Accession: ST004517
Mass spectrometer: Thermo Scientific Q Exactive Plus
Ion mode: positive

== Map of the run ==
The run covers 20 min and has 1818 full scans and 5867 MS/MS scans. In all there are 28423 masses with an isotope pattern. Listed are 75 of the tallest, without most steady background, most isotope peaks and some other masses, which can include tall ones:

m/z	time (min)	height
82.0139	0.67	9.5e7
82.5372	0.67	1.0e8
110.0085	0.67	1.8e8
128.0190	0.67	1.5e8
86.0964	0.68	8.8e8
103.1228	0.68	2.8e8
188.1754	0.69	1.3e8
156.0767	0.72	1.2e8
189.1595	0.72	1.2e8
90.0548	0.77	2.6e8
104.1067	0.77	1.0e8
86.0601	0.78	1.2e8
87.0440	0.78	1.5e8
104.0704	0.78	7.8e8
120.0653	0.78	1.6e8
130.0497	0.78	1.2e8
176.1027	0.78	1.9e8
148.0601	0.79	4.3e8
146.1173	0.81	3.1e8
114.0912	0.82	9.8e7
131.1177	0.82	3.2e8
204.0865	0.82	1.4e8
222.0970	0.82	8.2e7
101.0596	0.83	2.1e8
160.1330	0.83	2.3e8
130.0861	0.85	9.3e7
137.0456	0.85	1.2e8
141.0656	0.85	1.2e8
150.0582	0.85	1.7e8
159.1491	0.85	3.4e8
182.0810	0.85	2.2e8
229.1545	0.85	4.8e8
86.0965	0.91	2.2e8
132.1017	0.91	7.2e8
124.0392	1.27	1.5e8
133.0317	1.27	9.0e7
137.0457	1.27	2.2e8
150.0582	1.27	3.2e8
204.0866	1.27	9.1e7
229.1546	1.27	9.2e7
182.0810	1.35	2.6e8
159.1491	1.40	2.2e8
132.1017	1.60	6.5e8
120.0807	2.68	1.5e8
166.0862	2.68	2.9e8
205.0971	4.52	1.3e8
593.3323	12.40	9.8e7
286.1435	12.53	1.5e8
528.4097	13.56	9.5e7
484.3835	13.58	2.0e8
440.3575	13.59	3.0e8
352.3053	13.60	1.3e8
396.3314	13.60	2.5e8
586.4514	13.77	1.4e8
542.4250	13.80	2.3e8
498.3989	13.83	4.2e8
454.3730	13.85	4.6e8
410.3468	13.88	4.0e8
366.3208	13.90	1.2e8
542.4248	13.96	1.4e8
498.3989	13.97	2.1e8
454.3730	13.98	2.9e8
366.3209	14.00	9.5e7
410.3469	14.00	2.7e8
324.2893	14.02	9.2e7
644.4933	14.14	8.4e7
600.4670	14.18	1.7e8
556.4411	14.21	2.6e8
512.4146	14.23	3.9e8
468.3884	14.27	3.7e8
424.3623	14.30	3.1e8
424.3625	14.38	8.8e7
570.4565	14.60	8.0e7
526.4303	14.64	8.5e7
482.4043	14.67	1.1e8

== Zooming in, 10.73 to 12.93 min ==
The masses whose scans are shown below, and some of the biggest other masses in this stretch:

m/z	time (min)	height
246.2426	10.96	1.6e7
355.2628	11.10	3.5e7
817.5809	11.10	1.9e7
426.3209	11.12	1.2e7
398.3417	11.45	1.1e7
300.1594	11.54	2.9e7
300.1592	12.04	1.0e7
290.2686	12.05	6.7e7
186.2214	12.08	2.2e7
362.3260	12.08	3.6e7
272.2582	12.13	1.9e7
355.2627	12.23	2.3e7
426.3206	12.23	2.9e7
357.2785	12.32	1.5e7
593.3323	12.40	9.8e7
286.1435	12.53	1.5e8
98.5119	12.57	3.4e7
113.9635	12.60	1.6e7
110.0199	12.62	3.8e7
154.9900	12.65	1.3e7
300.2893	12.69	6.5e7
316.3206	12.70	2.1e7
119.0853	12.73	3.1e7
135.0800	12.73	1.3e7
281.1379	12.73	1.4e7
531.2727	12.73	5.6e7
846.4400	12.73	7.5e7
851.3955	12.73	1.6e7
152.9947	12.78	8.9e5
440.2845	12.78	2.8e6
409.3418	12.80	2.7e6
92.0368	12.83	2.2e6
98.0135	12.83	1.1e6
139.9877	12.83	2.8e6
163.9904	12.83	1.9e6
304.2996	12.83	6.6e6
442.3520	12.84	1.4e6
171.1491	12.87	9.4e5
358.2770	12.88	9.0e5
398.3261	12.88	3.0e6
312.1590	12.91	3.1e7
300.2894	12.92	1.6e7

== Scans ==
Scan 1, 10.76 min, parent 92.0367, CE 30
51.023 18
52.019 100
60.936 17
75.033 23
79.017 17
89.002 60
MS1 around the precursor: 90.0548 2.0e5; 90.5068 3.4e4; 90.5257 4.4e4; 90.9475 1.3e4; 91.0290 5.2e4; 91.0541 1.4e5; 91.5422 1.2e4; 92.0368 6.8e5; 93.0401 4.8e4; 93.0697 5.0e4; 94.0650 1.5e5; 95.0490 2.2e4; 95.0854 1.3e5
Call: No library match. No confident formula. Fragments with one fitting formula: 52.019 C3H2N+, 51.023 C4H3+.

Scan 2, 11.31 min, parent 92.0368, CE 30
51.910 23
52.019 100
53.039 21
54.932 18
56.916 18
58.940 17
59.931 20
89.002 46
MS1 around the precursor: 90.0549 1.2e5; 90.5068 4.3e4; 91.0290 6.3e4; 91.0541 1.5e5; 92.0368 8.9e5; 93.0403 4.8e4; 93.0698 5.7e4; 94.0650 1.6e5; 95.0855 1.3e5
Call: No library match. No confident formula. Fragments with one fitting formula: 52.019 C3H2N+.

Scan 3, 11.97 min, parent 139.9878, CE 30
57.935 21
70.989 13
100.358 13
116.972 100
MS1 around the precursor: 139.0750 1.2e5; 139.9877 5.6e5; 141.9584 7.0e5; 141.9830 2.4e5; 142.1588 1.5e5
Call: Reads as inorganic or metal-containing ion. This scan alone may not settle the call.

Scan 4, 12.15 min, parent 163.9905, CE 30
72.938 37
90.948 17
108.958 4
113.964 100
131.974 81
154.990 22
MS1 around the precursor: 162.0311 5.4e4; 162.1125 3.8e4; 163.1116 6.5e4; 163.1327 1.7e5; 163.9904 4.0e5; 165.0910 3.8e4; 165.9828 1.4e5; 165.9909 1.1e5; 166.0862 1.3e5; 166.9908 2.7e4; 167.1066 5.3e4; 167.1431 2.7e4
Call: Reads as inorganic or metal-containing ion.

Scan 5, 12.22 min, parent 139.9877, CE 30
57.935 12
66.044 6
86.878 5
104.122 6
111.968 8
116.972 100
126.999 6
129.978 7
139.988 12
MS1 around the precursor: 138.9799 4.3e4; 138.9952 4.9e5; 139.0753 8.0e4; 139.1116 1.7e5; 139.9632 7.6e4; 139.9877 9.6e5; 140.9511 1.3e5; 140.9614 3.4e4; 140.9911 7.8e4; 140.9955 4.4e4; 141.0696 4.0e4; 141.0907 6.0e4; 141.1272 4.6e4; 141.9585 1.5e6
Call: Reads as inorganic or metal-containing ion.

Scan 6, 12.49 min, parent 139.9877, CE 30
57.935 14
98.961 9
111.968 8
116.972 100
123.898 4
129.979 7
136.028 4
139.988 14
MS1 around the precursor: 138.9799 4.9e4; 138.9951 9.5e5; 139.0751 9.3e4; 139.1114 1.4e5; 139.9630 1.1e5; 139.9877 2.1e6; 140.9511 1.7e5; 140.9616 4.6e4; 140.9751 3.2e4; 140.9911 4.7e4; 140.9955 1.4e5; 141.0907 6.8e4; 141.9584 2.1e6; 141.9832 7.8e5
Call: Reads as inorganic or metal-containing ion.

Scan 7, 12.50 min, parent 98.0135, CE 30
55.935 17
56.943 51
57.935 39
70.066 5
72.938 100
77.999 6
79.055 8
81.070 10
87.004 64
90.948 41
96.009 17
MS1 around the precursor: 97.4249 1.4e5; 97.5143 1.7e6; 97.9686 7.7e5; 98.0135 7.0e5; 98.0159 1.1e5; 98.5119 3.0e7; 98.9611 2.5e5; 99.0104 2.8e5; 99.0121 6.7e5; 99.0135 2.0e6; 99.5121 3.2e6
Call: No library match. No confident formula. The spectrum may be mixed.

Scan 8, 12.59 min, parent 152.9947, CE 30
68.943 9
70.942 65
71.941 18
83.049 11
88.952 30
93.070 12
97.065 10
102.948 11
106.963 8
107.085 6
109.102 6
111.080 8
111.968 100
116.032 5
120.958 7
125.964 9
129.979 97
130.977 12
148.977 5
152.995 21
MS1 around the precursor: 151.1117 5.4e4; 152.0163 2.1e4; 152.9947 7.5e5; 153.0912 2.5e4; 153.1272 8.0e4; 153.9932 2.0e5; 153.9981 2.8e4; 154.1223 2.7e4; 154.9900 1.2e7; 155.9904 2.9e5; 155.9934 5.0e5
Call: Reads as inorganic or metal-containing ion.

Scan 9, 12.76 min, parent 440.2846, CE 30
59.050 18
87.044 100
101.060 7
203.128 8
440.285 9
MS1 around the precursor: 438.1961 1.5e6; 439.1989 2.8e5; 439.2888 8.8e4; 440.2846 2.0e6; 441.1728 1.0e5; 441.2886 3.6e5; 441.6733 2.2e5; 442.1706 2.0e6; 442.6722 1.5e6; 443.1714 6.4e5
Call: Ion C20H42NO9+; neutral C20H38O9, RDBE 2; structure open.
Peak assignments: 59.050: C3H7O+; 87.044: C4H7O2+; 101.060: C5H9O2+; 203.128: C10H19O4+; 440.285: precursor

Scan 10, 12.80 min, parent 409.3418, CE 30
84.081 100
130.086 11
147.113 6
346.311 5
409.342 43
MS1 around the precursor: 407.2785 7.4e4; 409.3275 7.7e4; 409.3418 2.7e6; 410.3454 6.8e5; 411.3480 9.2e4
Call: C24H45N2O3+; most likely C24H44N2O3 as [M+H]+. No structure assigned. Class: Carboxylic acids and derivatives.
Peak assignments: 84.081: C5H10N+; 130.086: C6H12NO2+; 147.113: C6H15N2O2+; 346.311: C23H40NO+ (CH5NO2 lost); 409.342: precursor

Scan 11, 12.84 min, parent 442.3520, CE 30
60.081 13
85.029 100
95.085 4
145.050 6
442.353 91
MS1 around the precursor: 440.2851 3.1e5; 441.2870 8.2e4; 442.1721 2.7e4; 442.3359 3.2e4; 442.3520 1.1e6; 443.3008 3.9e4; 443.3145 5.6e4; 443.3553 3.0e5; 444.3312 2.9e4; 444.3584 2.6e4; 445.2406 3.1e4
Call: Lipid: CAR 18:1;O (C25H47NO5, [M+H]+). The places of the oxygens and of any double bond are not determined.
Peak assignments: 60.081: C3H10N+; 85.029: C4H5O2+; 95.085: C7H11+; 145.050: C6H9O4+; 442.353: precursor

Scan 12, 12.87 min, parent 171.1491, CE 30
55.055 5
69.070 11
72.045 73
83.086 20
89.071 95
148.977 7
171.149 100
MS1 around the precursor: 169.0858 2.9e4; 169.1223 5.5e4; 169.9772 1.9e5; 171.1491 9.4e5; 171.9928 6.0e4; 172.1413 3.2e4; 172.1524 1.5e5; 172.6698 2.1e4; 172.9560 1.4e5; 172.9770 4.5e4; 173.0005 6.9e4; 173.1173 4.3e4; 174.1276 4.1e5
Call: C9H19N2O+; most likely C9H18N2O as [M+H]+. No structure assigned.
Peak assignments: 55.055: C4H7+ (C5H12N2O lost); 69.070: C5H9+ (C4H10N2O lost); 72.045: C3H6NO+ (C6H13N lost); 83.086: C6H11+ (C3H8N2O lost); 89.071: C3H9N2O+ (C6H10 lost); 171.149: precursor
Chance of each structure for C9H18N2O [M+H]+: 3-Cyclohexyl-1,1-dimethylurea, CN(C)C(=O)NC1CCCCC1 (28%); other (72%)

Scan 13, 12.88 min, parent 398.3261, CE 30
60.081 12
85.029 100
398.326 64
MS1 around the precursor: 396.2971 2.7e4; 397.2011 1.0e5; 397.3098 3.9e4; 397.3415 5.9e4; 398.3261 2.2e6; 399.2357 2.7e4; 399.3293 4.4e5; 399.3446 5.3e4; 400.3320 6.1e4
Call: Composition C23H44NO4+; not identified further. Class: Fatty Acyls.
Peak assignments: 60.081: C3H10N+; 85.029: C4H5O2+; 398.326: precursor

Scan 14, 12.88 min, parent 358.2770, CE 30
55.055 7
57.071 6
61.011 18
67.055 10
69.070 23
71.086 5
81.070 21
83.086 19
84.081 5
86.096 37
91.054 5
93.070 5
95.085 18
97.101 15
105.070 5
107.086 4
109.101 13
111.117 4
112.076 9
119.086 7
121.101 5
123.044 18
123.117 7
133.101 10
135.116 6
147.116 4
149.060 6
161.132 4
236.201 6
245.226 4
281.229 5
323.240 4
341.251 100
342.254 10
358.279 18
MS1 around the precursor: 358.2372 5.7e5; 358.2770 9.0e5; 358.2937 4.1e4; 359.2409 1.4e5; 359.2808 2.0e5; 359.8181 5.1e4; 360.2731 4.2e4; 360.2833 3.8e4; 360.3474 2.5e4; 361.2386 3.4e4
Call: Best ion formula, uncertain: C20H40NO2S+. This spectrum alone may not be enough to confirm it.
Peak assignments: 55.055: C4H7+; 57.071: C4H9+; 61.011: C2H5S+; 67.055: C5H7+; 69.070: C5H9+; 71.086: C5H11+; 81.070: C6H9+; 83.086: C6H11+; 84.081: C5H10N+; 86.096: C5H12N+; 91.054: C7H7+; 93.070: C7H9+; 95.085: C7H11+; 97.101: C7H13+; 105.070: C8H9+; 107.086: C8H11+; 109.101: C8H13+; 111.117: C8H15+; 112.076: C6H10NO+; 119.086: C9H11+; 121.101: C9H13+; 123.044: C7H7O2+; 123.117: C9H15+; 133.101: C10H13+; 135.116: C10H15+; 147.116: C11H15+; 161.132: C12H17+; 236.201: C15H26NO+; 245.226: C18H29+; 281.229: C18H33S+ (C2H7NO2 lost); 323.240: C20H35OS+ (H2O + NH3 lost); 341.251: C20H37O2S+ (NH3 lost); 358.279: precursor
Chance of each structure for C20H39NO2S [M+H]+: CCCCCCCCCCCCCCCC1NC(C(=O)OC)CS1 (in silico) (11%); other (89%)

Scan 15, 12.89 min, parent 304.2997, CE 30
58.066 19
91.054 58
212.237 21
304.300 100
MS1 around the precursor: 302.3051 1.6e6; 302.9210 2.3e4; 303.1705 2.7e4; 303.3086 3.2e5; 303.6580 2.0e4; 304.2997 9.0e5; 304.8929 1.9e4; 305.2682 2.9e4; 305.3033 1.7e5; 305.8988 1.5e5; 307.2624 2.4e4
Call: Composition C21H38N+; not identified further. Class: Benzene and substituted derivatives.
Peak assignments: 58.066: C3H8N+; 91.054: C7H7+; 212.237: C14H30N+ (C7H8 lost); 304.300: precursor

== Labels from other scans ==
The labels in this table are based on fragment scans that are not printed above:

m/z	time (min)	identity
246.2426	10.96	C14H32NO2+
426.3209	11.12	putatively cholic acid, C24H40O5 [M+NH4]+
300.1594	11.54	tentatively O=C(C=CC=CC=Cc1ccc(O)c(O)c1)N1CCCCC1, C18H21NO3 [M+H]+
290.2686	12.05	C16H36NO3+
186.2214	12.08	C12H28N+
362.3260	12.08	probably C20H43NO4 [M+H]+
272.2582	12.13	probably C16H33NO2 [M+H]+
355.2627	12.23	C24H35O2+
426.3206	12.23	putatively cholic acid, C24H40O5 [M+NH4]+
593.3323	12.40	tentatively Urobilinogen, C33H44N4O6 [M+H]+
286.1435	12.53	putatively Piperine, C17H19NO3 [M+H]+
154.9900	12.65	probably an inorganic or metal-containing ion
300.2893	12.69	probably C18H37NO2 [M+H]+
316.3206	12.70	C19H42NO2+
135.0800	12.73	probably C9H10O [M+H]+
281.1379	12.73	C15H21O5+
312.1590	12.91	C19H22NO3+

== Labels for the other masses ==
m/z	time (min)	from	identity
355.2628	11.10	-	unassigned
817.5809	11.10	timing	probably [2M+H]+ of the molecule that gives 426.3209 (putatively cholic acid)
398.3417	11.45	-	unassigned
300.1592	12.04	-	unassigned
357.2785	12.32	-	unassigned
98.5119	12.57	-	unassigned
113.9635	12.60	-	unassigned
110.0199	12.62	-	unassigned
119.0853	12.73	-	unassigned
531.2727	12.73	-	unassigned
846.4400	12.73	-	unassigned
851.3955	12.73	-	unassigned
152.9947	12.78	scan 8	probably an inorganic or metal-containing ion
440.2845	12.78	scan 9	C20H42NO9+
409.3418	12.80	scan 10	probably C24H44N2O3 [M+H]+
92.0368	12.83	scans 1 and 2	unassigned
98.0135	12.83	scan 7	unassigned
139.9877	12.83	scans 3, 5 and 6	probably an inorganic or metal-containing ion
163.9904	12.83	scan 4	probably an inorganic or metal-containing ion
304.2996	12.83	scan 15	C21H38N+
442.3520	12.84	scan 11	CAR 18:1;O, C25H47NO5 [M+H]+
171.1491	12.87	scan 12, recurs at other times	probably C9H18N2O [M+H]+ (perhaps background, or a peak's tail)
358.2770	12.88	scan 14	tentatively C20H40NO2S+
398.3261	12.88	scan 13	C23H44NO4+
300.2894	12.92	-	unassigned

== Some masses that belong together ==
- At 11.12 min, 2 masses probably come from one molecule, putatively cholic acid (C24H40O5): 426.3209 [M+NH4]+ and 817.5809 [2M+H]+.